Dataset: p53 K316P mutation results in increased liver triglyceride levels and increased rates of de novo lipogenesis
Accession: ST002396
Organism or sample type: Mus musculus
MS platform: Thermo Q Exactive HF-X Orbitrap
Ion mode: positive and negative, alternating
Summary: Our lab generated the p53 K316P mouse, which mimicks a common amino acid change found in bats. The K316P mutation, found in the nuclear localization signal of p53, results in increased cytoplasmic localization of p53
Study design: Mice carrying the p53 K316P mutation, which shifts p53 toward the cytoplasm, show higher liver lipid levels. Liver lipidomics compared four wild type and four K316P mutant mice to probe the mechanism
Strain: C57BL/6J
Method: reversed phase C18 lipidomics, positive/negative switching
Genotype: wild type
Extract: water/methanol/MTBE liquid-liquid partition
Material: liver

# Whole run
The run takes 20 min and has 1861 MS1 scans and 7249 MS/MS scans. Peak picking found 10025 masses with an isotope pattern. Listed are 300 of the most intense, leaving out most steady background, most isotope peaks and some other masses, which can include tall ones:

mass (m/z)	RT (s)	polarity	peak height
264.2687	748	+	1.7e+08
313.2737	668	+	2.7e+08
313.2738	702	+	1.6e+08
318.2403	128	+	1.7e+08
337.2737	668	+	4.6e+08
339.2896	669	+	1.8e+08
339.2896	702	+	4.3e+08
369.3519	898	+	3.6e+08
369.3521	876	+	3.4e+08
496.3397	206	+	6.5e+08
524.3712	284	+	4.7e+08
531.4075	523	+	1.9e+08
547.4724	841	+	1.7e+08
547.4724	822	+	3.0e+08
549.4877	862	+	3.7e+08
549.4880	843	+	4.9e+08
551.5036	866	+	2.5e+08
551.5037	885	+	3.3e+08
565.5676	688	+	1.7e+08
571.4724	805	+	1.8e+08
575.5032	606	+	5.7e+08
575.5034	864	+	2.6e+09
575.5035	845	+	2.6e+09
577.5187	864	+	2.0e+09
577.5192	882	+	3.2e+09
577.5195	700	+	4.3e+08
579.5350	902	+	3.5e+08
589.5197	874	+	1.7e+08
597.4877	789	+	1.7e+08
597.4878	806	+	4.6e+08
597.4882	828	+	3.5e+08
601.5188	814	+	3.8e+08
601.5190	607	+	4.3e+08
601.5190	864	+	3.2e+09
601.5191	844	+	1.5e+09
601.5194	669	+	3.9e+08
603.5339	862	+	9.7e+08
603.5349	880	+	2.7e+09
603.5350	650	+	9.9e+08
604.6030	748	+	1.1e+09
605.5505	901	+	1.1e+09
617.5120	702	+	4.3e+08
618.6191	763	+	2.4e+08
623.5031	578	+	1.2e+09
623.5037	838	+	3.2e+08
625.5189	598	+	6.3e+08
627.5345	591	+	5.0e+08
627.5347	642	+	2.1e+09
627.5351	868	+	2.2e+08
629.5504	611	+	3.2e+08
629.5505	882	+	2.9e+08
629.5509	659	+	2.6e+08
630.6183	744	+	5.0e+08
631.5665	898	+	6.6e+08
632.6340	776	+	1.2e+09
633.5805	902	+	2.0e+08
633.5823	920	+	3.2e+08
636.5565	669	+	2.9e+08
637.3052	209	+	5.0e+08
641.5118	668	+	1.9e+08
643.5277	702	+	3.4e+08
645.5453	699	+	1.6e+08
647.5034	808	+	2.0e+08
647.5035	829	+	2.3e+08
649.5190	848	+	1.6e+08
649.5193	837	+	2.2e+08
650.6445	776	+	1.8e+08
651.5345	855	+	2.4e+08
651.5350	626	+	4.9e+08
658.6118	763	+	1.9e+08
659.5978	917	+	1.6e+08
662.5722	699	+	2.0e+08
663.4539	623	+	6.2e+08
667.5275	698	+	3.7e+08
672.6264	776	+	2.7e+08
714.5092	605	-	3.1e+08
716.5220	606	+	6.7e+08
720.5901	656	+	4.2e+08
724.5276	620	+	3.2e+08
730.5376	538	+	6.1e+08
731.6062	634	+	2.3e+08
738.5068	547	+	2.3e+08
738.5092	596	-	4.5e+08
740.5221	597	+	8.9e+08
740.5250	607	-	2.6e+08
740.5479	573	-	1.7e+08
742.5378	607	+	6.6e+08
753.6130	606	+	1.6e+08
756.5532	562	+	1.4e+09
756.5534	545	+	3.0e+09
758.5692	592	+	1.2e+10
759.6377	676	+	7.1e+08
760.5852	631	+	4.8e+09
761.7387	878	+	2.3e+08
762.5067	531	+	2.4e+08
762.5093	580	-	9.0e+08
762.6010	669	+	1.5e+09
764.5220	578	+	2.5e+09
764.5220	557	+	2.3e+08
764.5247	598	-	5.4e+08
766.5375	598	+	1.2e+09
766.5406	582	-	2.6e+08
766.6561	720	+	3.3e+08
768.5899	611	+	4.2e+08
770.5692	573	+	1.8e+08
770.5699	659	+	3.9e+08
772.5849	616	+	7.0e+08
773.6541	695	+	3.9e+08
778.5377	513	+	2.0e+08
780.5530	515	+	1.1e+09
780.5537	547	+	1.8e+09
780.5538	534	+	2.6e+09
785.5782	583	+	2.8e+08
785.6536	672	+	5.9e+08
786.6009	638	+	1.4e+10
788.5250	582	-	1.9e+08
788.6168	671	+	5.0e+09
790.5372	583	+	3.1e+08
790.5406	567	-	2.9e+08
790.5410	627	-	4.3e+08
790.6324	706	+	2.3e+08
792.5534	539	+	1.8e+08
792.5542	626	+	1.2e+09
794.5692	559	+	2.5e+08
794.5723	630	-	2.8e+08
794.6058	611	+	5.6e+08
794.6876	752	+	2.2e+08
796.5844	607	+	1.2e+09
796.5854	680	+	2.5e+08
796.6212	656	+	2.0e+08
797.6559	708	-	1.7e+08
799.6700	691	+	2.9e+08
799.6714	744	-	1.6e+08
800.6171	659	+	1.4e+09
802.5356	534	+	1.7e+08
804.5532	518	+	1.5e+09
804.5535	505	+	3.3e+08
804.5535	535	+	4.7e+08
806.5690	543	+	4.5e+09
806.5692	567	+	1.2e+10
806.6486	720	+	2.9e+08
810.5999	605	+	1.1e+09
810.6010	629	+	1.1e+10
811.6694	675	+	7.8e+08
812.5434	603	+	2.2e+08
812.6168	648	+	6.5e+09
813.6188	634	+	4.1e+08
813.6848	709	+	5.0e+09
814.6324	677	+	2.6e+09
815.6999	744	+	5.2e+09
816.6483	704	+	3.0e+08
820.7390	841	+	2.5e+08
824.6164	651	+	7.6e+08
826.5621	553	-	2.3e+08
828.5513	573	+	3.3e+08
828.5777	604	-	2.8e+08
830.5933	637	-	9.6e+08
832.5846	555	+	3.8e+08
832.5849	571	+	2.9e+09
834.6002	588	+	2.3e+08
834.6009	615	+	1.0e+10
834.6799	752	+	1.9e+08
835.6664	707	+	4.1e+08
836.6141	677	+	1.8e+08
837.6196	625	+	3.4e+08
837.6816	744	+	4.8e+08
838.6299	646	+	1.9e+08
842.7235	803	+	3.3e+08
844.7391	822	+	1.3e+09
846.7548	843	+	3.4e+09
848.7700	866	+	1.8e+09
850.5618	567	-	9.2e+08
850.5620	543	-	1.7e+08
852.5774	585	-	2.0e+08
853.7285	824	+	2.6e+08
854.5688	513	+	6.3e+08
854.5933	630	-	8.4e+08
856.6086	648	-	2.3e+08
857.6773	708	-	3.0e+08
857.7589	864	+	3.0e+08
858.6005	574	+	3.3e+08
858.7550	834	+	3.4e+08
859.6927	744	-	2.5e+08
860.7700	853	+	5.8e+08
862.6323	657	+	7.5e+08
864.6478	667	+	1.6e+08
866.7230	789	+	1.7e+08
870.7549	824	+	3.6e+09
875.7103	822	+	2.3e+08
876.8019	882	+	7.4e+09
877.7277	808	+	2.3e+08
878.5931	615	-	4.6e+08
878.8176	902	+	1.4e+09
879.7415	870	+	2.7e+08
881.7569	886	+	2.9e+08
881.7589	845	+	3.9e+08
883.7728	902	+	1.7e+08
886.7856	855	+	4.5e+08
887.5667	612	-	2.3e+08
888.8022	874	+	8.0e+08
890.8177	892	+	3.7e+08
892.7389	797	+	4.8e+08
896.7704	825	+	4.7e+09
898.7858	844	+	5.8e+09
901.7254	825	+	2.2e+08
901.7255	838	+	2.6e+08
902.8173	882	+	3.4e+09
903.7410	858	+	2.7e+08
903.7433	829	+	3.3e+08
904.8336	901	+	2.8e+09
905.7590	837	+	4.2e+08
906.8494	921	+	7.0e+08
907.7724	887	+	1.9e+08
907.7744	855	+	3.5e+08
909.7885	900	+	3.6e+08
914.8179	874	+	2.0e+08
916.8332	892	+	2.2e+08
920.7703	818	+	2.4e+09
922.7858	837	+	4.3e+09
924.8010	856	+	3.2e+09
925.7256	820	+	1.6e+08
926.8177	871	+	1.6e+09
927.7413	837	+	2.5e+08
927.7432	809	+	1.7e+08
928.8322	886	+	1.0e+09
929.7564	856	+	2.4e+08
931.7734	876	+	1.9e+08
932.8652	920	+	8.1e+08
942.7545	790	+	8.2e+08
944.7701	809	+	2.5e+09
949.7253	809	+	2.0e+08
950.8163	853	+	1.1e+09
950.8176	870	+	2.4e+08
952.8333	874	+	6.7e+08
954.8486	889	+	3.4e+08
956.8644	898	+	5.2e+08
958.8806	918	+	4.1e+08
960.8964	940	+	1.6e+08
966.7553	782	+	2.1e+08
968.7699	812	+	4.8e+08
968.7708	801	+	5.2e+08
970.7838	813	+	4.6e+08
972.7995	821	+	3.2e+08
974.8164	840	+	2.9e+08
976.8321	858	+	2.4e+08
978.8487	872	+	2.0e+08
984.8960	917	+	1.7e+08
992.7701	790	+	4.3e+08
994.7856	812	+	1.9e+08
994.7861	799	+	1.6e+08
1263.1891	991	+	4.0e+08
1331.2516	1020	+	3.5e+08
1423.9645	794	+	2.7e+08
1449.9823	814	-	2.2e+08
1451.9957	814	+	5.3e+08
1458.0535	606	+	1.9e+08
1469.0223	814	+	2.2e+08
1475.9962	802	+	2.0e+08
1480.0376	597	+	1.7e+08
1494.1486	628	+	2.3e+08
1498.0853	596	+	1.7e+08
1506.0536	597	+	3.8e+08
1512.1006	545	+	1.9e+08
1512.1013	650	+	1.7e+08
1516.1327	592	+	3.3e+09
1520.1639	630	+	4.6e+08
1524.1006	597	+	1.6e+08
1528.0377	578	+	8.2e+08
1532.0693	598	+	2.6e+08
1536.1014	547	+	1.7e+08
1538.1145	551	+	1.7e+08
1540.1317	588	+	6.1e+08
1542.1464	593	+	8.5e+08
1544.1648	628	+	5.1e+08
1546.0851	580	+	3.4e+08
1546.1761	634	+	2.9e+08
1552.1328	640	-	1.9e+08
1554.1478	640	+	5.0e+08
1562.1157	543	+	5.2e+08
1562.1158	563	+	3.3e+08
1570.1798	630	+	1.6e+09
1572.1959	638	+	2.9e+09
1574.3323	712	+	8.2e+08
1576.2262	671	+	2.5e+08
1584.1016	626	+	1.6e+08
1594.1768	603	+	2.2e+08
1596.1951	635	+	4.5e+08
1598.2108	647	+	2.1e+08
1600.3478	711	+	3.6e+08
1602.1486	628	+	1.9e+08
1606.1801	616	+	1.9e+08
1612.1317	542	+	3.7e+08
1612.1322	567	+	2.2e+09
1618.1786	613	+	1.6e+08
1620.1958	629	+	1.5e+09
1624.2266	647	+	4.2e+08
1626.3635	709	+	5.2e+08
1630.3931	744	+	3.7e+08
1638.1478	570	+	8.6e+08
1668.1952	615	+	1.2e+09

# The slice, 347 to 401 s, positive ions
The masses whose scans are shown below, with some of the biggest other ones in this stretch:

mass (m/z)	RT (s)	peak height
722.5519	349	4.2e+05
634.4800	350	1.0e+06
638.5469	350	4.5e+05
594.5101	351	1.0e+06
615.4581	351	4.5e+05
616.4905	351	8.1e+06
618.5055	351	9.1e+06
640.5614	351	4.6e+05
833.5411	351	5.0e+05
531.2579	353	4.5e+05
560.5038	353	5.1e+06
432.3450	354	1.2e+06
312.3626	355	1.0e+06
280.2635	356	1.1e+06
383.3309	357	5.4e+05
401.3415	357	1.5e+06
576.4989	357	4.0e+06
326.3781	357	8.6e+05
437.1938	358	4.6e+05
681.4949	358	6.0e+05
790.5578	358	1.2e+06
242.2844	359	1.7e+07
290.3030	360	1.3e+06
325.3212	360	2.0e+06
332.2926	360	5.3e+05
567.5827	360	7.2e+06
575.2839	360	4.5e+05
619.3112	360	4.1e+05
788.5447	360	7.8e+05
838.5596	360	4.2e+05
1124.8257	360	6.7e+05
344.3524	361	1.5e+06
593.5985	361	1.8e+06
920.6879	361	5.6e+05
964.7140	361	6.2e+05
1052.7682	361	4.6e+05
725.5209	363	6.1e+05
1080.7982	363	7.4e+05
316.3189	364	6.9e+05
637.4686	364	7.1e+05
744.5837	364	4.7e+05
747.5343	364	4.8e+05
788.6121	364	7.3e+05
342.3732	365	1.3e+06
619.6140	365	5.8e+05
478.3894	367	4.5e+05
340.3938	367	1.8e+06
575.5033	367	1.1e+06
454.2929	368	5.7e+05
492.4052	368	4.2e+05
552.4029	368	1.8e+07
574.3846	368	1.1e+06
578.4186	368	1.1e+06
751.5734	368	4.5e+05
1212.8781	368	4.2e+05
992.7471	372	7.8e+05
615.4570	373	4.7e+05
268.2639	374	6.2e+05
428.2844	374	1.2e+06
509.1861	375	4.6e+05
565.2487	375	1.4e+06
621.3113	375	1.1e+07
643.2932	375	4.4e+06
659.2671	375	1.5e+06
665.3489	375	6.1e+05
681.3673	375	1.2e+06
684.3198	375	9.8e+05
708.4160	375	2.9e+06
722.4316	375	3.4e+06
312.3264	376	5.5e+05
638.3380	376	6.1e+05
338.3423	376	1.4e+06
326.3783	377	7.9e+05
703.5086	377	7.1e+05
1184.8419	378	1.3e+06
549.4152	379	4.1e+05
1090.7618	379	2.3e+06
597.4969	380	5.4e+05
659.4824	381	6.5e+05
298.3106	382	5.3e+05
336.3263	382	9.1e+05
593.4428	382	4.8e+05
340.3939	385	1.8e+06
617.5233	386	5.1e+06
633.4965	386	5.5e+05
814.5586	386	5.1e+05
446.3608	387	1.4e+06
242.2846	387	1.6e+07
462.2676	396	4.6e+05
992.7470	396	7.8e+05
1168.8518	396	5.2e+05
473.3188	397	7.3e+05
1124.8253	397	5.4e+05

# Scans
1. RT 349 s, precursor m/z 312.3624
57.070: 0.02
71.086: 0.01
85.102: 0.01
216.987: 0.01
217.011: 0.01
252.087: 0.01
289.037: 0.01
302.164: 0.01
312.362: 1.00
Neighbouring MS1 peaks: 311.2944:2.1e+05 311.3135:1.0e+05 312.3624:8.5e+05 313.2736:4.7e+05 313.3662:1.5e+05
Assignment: The ion is C21H46N+. Confidence 0.92. Likely class: Organonitrogen compounds.
Peaks: 57.070 C4H9+; 71.086 C5H11+; 85.102 C6H13+; 312.362 C21H46N+ precursor

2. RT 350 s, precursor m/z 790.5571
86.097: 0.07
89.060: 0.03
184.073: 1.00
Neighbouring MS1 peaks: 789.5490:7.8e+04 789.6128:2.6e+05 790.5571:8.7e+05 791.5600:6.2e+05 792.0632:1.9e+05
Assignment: Likely formula C42H80NO10P ([M+H]+, ion C42H81NO10P+). Confidence 0.92. Likely class: Glycerophospholipids.
Peaks: 86.097 C5H12N+; 184.073 C5H15NO4P+

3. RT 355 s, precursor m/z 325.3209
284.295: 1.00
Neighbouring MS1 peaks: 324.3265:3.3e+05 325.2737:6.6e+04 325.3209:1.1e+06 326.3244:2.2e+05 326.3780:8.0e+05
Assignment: Tentative composition C20H41N2O+. Confidence 0.64.
Peaks: 284.295 C18H38NO+ (loss of C2H3N)

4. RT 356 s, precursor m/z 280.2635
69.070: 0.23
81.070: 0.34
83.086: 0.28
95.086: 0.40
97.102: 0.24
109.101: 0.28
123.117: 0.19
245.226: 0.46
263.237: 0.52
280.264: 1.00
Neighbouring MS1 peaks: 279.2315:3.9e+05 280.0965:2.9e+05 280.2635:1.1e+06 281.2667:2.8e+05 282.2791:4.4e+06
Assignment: The ion is C18H34NO+. Confidence 1.00. Likely class: Fatty Acyls.
Peaks: 69.070 C5H9+; 81.070 C6H9+; 83.086 C6H11+; 95.086 C7H11+; 97.102 C7H13+; 109.101 C8H13+; 123.117 C9H15+; 245.226 C18H29+ (loss of H2O + NH3); 263.237 C18H31O+ (loss of NH3); 280.264 C18H34NO+ precursor

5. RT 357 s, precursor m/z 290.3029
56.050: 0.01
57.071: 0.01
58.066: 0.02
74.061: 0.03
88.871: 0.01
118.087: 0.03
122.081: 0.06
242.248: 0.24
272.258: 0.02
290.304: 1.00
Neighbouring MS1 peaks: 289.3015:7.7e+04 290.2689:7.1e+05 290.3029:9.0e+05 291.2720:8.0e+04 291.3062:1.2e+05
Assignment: Low-mass fragments fit 74.061 C3H8NO+, 58.066 C3H8N+, 57.071 C4H9+, 56.050 C3H6N+.

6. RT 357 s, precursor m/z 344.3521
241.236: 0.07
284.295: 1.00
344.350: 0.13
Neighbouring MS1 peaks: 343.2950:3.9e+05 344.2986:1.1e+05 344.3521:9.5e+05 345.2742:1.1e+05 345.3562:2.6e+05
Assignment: Tentative composition C21H46NO2+. Confidence 0.59.
Peaks: 284.295 C18H38NO+ (loss of C3H8O); 344.350 C21H46NO2+ precursor

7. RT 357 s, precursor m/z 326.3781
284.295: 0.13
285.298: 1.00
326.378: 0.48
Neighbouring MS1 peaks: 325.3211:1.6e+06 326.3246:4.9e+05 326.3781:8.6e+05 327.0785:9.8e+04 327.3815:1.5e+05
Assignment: The ion is C22H48N+. This scan alone may not settle the call. Much of the strong signal is not assigned to this ion.

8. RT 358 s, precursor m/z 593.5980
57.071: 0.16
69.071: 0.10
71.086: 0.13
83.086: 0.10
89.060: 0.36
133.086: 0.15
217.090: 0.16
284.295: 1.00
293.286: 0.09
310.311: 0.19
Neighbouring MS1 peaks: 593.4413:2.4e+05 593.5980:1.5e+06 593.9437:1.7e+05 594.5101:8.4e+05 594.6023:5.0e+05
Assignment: Tentative composition C38H77N2O2+. Confidence 0.67.
Peaks: 57.071 C4H9+; 69.071 C5H9+; 71.086 C5H11+; 83.086 C6H11+; 284.295 C18H38NO+; 293.286 C20H37O+; 310.311 C20H40NO+

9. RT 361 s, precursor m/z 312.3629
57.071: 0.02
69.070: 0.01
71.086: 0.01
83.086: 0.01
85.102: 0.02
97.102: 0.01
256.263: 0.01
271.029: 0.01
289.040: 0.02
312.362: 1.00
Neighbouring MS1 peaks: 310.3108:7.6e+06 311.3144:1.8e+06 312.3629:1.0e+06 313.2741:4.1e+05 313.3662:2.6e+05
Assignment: Tentative composition C21H46N+. Confidence 0.73.
Peaks: 57.071 C4H9+; 69.070 C5H9+; 71.086 C5H11+; 83.086 C6H11+; 85.102 C6H13+; 97.102 C7H13+; 312.362 C21H46N+ precursor

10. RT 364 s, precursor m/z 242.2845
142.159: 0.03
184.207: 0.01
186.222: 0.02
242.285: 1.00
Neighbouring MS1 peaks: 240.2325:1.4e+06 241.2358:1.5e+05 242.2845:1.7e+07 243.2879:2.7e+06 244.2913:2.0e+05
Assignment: Likely Tetrabutylammonium, CCCC[N+](CCCC)(CCCC)CCCC or a close isomer (C16H36N, [M]+). Confidence 0.88. Likely class: Organonitrogen compounds.
Ranked candidates for C16H36N [M]+: Tetrabutylammonium, CCCC[N+](CCCC)(CCCC)CCCC (0.48); none of these (0.52)
Peaks: 142.159 C9H20N+; 184.207 C12H26N+ (loss of C4H10); 186.222 C12H28N+ (loss of C4H8); 242.285 C16H36N+ precursor

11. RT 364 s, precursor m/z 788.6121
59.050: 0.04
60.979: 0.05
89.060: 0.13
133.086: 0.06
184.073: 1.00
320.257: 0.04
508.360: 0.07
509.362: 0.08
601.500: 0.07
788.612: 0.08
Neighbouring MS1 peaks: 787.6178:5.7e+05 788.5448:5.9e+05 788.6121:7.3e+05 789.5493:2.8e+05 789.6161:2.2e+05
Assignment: Low-mass fragments fit 133.086 C6H13O3+, 89.060 C4H9O2+.

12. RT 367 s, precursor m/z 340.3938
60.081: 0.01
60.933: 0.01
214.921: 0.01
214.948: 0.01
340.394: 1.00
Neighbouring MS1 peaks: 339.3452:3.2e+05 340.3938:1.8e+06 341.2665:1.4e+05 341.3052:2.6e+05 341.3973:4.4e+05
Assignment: Tentative composition C23H50N+. This scan alone may not settle the call.

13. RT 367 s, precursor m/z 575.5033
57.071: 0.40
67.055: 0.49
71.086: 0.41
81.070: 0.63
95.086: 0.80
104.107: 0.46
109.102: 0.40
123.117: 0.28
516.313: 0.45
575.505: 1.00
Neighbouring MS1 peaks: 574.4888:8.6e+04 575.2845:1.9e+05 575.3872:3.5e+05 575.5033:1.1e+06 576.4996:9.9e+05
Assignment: Low-mass fragments fit 123.117 C9H15+, 109.102 C8H13+, 104.107 C5H14NO+, 95.086 C7H11+, 81.070 C6H9+, 71.086 C5H11+, 67.055 C5H7+, 57.071 C4H9+. Often a marker: 104.107 (choline); isomers are possible.

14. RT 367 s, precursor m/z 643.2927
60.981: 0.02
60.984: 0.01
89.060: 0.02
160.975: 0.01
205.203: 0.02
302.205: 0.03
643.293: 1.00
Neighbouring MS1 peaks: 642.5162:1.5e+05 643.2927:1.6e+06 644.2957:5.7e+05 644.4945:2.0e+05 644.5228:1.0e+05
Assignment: Likely formula C33H50O7P2 ([M+Na]+, ion C33H50NaO7P2+). Confidence 0.89. Likely class: Benzene and substituted derivatives. Another ion of the same compound would help confirm this.
Peaks: 302.205 C23H26+•; 643.293 C33H50NaO7P2+ precursor

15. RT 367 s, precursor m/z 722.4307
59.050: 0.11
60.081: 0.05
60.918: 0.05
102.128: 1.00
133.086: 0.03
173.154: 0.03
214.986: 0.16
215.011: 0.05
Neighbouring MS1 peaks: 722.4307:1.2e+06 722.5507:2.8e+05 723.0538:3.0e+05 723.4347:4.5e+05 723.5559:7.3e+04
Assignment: Low-mass fragments fit 102.128 C6H16N+, 59.050 C3H7O+.

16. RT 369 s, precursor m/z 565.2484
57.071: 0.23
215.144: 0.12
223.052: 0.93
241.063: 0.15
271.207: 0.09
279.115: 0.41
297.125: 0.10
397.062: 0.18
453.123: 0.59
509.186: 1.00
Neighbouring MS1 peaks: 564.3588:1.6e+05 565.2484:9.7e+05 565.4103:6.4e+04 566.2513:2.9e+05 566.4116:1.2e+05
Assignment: Tentative composition C29H43O7P2+. Confidence 0.58.
Peaks: 57.071 C4H9+; 215.144 C15H19O+; 223.052 C11H12O3P+; 241.063 C11H14O4P+; 271.207 C19H27O+; 279.115 C15H20O3P+; 297.125 C15H22O4P+; 397.062 C17H19O7P2+; 453.123 C21H27O7P2+; 509.186 C25H35O7P2+ (loss of C4H8)

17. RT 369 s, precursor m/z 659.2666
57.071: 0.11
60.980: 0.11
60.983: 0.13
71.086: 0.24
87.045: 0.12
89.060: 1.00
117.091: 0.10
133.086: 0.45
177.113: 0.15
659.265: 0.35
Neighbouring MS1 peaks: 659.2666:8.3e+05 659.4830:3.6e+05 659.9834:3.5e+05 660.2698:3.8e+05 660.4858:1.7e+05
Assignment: Appears at about the same time as scan 14, and together they fit one molecule, C33H50O7P2, as [M+Na]+ there and [M+K]+ here. The ion is then C33H50KO7P2+.
Peaks: 57.071 C4H9+; 71.086 C5H11+; 87.045 C4H7O2+; 117.091 C6H13O2+; 659.265 C33H50KO7P2+ precursor

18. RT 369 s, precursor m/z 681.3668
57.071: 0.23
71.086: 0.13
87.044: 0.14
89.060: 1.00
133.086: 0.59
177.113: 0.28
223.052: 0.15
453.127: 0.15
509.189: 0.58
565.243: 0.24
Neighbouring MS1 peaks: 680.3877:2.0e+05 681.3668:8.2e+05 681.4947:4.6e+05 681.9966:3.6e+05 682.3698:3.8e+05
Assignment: Low-mass fragments fit 133.086 C6H13O3+, 89.060 C4H9O2+, 87.044 C4H7O2+, 71.086 C5H11+, 57.071 C4H9+. Often a marker: 133.086 (polyethylene glycol unit), 89.060 (polyethylene glycol unit); isomers are possible. The spectrum may be mixed.

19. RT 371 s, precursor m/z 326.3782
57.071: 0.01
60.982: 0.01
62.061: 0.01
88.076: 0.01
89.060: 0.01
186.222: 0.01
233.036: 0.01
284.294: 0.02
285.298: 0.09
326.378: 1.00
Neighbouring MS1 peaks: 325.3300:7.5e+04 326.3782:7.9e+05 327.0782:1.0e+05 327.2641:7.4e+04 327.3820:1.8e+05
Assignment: Tentative composition C22H48N+.

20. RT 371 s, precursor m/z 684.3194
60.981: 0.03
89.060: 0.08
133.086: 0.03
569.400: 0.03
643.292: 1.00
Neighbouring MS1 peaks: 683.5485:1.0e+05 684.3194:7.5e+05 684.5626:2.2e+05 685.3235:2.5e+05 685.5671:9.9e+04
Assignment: Low-mass fragments fit 89.060 C4H9O2+. Tentative formulas, best first: C28H50N3O16+ 0.27.

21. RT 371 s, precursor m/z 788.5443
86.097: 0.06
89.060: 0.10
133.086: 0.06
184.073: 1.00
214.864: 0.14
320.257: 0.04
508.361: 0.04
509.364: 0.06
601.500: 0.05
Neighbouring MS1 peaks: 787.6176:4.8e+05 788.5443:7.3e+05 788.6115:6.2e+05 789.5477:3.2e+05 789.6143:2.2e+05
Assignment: Likely formula C42H78NO10P ([M+H]+, ion C42H79NO10P+). Confidence 0.76. Likely class: Glycerophospholipids.
Peaks: 86.097 C5H12N+; 184.073 C5H15NO4P+; 509.364 C26H54O7P+

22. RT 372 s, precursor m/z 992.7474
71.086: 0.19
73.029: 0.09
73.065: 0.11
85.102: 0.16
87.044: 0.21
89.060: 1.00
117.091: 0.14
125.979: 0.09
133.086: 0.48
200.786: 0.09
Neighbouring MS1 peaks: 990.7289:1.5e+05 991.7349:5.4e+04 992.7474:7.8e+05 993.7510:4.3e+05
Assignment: Likely formula C50H102O17 ([M+NH4]+, ion C50H106NO17+). Confidence 0.79.
Ranked candidates for C50H102O17 [M+NH4]+: CCCCCCCCCCCCCCCCCCOCCOCCOCCOCCOCCOCCOCCOCCOCCOCCOCCOCCOCCOCCOCCOCCO (0.50); CC(C)CCCCCCCCCCCCCCCOCCOCCOCCOCCOCCOCCOCCOCCOCCOCCOCCOCCOCCOCCOCCOCCO (0.08); none of these (0.42)
Peaks: 71.086 C5H11+; 73.029 C3H5O2+; 73.065 C4H9O+; 85.102 C6H13+; 87.044 C4H7O2+; 89.060 C4H9O2+; 117.091 C6H13O2+; 133.086 C6H13O3+

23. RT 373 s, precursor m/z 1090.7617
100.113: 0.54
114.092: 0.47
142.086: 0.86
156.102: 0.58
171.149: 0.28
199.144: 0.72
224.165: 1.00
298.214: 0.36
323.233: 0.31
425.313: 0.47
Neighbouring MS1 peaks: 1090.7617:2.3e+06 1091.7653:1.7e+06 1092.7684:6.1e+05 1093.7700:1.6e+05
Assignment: Likely formula C55H99N11O11 ([M+H]+, ion C55H100N11O11+). Confidence 0.78.
Ranked candidates for C55H99N11O11 [M+H]+: CCC1NC(=O)CN(C)C(=O)C(C(C)C)N(C)C(=O)C(CC(C)C)N(C)C(=O)C(CC(C)C)N(C)C(=O)C(C)NC(=O)C(C)NC(=O)C(CC(C)C)N(C)C(=O)C(C(C)C)NC(=O)C(CC(C)C)N(C)C(=O)CN(C)C1=O (0.17); none of these (0.83)
Peaks: 100.113 C6H14N+; 114.092 C6H12NO+; 142.086 C7H12NO2+; 156.102 C8H14NO2+; 171.149 C9H19N2O+; 199.144 C10H19N2O2+; 224.165 C13H22NO2+; 298.214 C15H28N3O3+; 323.233 C18H31N2O3+

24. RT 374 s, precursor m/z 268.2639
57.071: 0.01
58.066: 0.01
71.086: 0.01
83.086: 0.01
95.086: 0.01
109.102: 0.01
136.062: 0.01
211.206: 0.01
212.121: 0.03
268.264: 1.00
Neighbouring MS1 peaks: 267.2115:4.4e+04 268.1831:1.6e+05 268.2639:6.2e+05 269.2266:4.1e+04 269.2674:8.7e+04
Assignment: The ion is C17H34NO+. Confidence 1.00.
Peaks: 57.071 C4H9+; 58.066 C3H8N+; 71.086 C5H11+; 83.086 C6H11+; 95.086 C7H11+; 109.102 C8H13+; 211.206 C14H27O+ (loss of C3H7N); 268.264 C17H34NO+ precursor

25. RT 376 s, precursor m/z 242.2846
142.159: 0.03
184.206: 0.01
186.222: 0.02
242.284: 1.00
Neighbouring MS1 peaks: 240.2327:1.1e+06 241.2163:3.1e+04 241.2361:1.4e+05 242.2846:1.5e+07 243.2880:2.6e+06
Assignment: Likely Tetrabutylammonium, CCCC[N+](CCCC)(CCCC)CCCC or a close isomer (C16H36N, [M]+). Confidence 0.88. Likely class: Organonitrogen compounds.
Ranked candidates for C16H36N [M]+: Tetrabutylammonium, CCCC[N+](CCCC)(CCCC)CCCC (0.48); none of these (0.52)
Peaks: 142.159 C9H20N+; 184.206 C12H26N+ (loss of C4H10); 186.222 C12H28N+ (loss of C4H8); 242.284 C16H36N+ precursor

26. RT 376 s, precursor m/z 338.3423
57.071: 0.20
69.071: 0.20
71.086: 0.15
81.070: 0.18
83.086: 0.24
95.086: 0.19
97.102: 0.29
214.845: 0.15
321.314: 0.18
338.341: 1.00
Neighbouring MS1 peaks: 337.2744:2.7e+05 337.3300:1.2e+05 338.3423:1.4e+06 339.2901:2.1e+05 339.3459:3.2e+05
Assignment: Likely formula C22H43NO ([M+H]+, ion C22H44NO+). Confidence 0.93. Likely class: Fatty Acyls.
Peaks: 57.071 C4H9+; 69.071 C5H9+; 71.086 C5H11+; 81.070 C6H9+; 83.086 C6H11+; 95.086 C7H11+; 97.102 C7H13+; 338.341 C22H44NO+ precursor

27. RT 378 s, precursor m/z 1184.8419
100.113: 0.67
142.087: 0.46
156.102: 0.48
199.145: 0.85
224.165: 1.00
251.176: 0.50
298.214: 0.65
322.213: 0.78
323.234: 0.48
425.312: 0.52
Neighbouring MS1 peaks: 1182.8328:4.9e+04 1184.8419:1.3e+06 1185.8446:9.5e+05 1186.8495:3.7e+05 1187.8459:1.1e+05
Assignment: [M+H]+ of C62H109N11O11; a weak lead is CC=CCC(C)C=C1C(=O)NC(CC)C(=O)N(C)CC(=O)N(C)C(CC(C)C)C(=O)NC(C(C)C)C(=O)N(C)C(CC(C)C)C(=O)NC(C)C(=O)NC(C)C(=O)N(C)C(CC(C)C)C(=O)N(C)C(CC(C)C)C(=O)N(C)C(C(C)C)C(=O)N1C or something close to it. Confidence 0.52.
Ranked candidates: CC=CCC(C)C=C1C(=O)NC(CC)C(=O)N(C)CC(=O)N(C)C(CC(C)C)C(=O)NC(C(C)C)C(=O)N(C)C(CC(C)C)C(=O)NC(C)C(=O)NC(C)C(=O)N(C)C(CC(C)C)C(=O)N(C)C(CC(C)C)C(=O)N(C)C(C(C)C)C(=O)N1C as [M+H]+ (0.21); CC=CCC(C)C1CC(C)C2C(=O)N(C)C1C(=O)NC(CC)C(=O)N(C)CC(=O)N(C)C(CC(C)C)C(=O)NC(C(C)C)C(=O)N(C)C(CC(C)C)C(=O)NC(C)C(=O)NC(C)C(=O)N(C)C(CC(C)C)C(=O)N(C)C(CC(C)C)C(=O)N2C as [M+H]+ (0.05); Isocyclosporin A, CC=CCC(C)C1OC(=O)C(C(C)C)N(C)C(=O)C(CC(C)C)N(C)C(=O)C(CC(C)C)N(C)C(=O)C(C)NC(=O)C(C)NC(=O)C(CC(C)C)N(C)C(=O)C(C(C)C)NC(=O)C(CC(C)C)N(C)C(=O)CN(C)C(=O)C(CC)NC(=O)C1NC as [M+H-H2O]+ (0.03); none of these (0.71)
Peaks: 100.113 C6H14N+; 142.087 C7H12NO2+; 156.102 C8H14NO2+; 199.145 C10H19N2O2+; 224.165 C13H22NO2+; 251.176 C14H23N2O2+; 298.214 C15H28N3O3+; 322.213 C17H28N3O3+; 323.234 C18H31N2O3+

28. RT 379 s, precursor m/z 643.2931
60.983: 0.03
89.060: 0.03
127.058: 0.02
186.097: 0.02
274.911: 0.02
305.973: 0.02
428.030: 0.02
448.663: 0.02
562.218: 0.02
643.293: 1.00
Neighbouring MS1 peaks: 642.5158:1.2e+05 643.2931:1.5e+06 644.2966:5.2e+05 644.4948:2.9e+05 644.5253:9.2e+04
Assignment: The ion is C33H50NaO7P2+. Another ion of the same compound would help confirm this.

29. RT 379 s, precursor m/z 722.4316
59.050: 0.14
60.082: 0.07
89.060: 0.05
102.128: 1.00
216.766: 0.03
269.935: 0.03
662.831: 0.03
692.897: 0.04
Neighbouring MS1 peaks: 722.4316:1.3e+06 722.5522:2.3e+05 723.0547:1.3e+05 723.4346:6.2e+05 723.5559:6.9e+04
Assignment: Tentative formulas, best first: C35H64NO14+ 0.62. Assuming C35H64NO14+: peaks explained: 89.060 C4H9O2+, 59.050 C3H7O+.

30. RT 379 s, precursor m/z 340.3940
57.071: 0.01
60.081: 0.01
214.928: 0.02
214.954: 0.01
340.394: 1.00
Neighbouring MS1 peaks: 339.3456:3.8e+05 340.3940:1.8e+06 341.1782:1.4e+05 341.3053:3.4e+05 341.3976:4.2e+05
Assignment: Tentative composition C23H50N+. This scan alone may not settle the call.

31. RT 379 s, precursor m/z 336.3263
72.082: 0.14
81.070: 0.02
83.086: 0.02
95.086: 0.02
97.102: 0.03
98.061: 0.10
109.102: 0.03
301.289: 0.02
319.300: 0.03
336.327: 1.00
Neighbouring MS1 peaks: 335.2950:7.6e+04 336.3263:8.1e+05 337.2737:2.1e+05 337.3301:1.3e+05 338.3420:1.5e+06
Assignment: Tentative composition C22H42NO+. The call may need more than this one scan. Confidence 0.75.
Peaks: 72.082 C4H10N+; 81.070 C6H9+; 83.086 C6H11+; 95.086 C7H11+; 97.102 C7H13+; 98.061 C5H8NO+; 109.102 C8H13+; 301.289 C22H37+ (loss of H2O + NH3); 319.300 C22H39O+ (loss of NH3); 336.327 C22H42NO+ precursor

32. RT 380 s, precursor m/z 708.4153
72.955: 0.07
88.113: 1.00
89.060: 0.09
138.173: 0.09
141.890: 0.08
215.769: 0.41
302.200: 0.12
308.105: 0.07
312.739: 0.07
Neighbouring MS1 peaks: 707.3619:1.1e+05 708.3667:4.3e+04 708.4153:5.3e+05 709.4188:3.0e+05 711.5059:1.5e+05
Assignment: Low-mass fragments fit 89.060 C4H9O2+, 88.113 C5H14N+.

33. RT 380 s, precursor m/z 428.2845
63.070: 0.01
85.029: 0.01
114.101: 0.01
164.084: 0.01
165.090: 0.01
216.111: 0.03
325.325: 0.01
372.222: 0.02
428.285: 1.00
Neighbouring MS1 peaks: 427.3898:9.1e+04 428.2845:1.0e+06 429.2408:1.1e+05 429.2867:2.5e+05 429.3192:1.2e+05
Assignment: Losses from the precursor: C4H8 to 372.222. Low-mass fragments fit 85.029 C4H5O2+.

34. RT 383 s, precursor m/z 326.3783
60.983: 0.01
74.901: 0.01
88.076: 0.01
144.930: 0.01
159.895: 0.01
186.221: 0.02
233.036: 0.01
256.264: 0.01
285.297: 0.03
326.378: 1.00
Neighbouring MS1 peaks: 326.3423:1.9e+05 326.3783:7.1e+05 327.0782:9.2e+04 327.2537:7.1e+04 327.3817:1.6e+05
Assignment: Tentative composition C22H48N+.

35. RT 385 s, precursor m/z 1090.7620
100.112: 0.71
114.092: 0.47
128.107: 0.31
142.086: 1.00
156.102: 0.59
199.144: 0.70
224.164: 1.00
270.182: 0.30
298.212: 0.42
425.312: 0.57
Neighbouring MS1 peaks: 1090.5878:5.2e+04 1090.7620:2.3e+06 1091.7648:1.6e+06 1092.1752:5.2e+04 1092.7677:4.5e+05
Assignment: Likely formula C55H99N11O11 ([M+H]+, ion C55H100N11O11+). Confidence 0.78.
Ranked candidates for C55H99N11O11 [M+H]+: CCC1NC(=O)CN(C)C(=O)C(C(C)C)N(C)C(=O)C(CC(C)C)N(C)C(=O)C(CC(C)C)N(C)C(=O)C(C)NC(=O)C(C)NC(=O)C(CC(C)C)N(C)C(=O)C(C(C)C)NC(=O)C(CC(C)C)N(C)C(=O)CN(C)C1=O (0.17); none of these (0.83)
Peaks: 100.112 C6H14N+; 114.092 C6H12NO+; 128.107 C7H14NO+; 142.086 C7H12NO2+; 156.102 C8H14NO2+; 199.144 C10H19N2O2+; 224.164 C13H22NO2+; 270.182 C13H24N3O3+

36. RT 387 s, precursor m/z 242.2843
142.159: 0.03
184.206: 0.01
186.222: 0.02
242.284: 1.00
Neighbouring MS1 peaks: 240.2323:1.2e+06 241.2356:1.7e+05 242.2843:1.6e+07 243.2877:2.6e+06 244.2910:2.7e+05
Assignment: Likely Tetrabutylammonium, CCCC[N+](CCCC)(CCCC)CCCC or a close isomer (C16H36N, [M]+). Confidence 0.88. Likely class: Organonitrogen compounds.
Ranked candidates for C16H36N [M]+: Tetrabutylammonium, CCCC[N+](CCCC)(CCCC)CCCC (0.48); none of these (0.52)
Peaks: 142.159 C9H20N+; 184.206 C12H26N+ (loss of C4H10); 186.222 C12H28N+ (loss of C4H8); 242.284 C16H36N+ precursor

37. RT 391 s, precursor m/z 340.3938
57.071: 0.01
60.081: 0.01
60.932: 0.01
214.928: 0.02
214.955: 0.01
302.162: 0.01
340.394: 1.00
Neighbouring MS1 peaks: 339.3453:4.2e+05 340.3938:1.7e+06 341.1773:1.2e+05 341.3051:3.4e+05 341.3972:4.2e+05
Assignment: The ion is C23H50N+. This scan alone may not settle the call.

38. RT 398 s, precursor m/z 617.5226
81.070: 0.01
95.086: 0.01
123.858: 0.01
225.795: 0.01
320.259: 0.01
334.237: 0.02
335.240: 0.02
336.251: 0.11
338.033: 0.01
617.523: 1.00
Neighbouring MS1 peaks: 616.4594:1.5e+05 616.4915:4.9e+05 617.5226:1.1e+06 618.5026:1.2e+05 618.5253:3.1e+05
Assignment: Low-mass fragments fit 95.086 C7H11+, 81.070 C6H9+.

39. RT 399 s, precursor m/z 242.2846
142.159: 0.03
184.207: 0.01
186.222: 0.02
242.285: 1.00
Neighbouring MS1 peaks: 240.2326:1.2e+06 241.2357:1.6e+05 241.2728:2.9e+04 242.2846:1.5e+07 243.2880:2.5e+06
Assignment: Likely Tetrabutylammonium, CCCC[N+](CCCC)(CCCC)CCCC or a close isomer (C16H36N, [M]+). Confidence 0.88. Likely class: Organonitrogen compounds.
Ranked candidates for C16H36N [M]+: Tetrabutylammonium, CCCC[N+](CCCC)(CCCC)CCCC (0.48); none of these (0.52)
Peaks: 142.159 C9H20N+; 184.207 C12H26N+ (loss of C4H10); 186.222 C12H28N+ (loss of C4H8); 242.285 C16H36N+ precursor

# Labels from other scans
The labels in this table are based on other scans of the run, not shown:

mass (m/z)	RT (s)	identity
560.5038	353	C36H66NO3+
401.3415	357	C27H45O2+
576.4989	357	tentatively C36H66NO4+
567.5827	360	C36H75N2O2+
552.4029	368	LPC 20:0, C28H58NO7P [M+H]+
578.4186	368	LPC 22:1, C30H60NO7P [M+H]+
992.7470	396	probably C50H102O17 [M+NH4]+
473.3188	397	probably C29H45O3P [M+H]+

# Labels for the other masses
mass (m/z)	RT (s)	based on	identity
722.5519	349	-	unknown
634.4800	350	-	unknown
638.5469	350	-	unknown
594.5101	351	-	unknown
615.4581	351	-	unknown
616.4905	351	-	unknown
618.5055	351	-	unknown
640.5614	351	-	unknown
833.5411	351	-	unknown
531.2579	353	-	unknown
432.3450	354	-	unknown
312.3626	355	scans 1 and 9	C21H46N+
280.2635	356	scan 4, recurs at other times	C18H34NO+ (perhaps background, or a peak's tail)
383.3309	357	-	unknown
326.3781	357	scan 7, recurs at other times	probably C22H48N+ (the spectrum may be mixed) (perhaps background, or a peak's tail)
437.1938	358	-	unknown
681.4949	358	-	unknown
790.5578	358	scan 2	probably C42H80NO10P [M+H]+
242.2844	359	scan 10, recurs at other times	likely Tetrabutylammonium or an isomer, C16H36N [M]+, usually a lab contaminant (perhaps background, or a peak's tail)
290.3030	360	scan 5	unknown
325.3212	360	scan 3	tentatively C20H41N2O+
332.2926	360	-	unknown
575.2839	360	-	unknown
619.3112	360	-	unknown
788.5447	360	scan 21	probably C42H78NO10P [M+H]+
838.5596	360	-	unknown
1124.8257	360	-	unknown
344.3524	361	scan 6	tentatively C21H46NO2+
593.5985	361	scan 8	tentatively C38H77N2O2+
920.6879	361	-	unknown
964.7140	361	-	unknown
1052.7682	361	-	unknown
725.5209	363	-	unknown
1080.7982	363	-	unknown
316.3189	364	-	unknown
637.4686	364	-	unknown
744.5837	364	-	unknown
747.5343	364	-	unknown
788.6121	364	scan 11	unknown
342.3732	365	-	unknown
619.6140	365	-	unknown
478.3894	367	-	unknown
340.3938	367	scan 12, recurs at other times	tentatively C23H50N+ (perhaps background, or a peak's tail)
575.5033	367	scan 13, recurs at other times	unknown (perhaps background, or a peak's tail)
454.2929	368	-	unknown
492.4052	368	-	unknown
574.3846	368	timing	probably [M+Na]+ of the molecule that gives 552.4029 (LPC 20:0)
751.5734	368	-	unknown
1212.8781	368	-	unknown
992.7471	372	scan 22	probably C50H102O17 [M+NH4]+
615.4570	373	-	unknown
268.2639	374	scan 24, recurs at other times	C17H34NO+ (perhaps background, or a peak's tail)
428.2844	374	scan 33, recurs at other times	unknown (perhaps background, or a peak's tail)
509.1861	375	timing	probably an in-source fragment of the molecule that gives 565.2487 (tentatively C29H43O7P2+)
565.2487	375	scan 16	tentatively C29H43O7P2+
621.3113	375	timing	probably [M+H]+ of the molecule that gives 643.2932 (C33H50O7P2)
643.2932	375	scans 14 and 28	probably C33H50O7P2 [M+Na]+
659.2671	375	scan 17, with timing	probably [M+K]+ of the molecule that gives 643.2932 (C33H50O7P2)
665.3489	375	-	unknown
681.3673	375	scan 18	unknown
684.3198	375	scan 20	unknown
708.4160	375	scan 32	unknown
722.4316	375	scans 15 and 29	unknown
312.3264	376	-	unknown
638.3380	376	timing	probably [M+NH4]+ of the molecule that gives 643.2932 (C33H50O7P2)
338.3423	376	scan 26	probably C22H43NO [M+H]+
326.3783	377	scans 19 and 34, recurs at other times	tentatively C22H48N+ (perhaps background, or a peak's tail)
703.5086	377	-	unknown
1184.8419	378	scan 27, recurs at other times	tentatively CC=CCC(C)C=C1C(=O)NC(CC)C(=O)N(C)CC(=O)N(C)C(CC(C)C)C(=O)NC(C(C)C)C(=O)N(C)C(CC(C)C)C(=O)NC(C)C(=O)NC(C)C(=O)N(C)C(CC(C)C)C(=O)N(C)C(CC(C)C)C(=O)N(C)C(C(C)C)C(=O)N1C or an isomer, C62H109N11O11 [M+H]+ (perhaps background, or a peak's tail)
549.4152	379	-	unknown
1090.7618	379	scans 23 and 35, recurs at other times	probably C55H99N11O11 [M+H]+ (perhaps background, or a peak's tail)
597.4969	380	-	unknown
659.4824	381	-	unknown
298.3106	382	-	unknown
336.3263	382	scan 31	tentatively C22H42NO+
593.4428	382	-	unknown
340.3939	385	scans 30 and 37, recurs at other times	tentatively C23H50N+ (perhaps background, or a peak's tail)
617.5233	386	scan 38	unknown
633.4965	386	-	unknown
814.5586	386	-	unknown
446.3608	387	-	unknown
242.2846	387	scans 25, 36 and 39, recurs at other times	likely Tetrabutylammonium or an isomer, C16H36N [M]+, usually a lab contaminant (perhaps background, or a peak's tail)
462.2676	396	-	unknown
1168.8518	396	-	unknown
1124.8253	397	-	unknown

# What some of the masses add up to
- At 368 s, 2 masses probably come from one molecule, LPC 20:0 (C28H58NO7P): 552.4029 [M+H]+ and 574.3846 [M+Na]+.
- At 375 s, 4 masses probably come from one molecule, C33H50O7P2: 643.2932 [M+Na]+, 621.3113 [M+H]+, 638.3380 [M+NH4]+ and 659.2671 [M+K]+.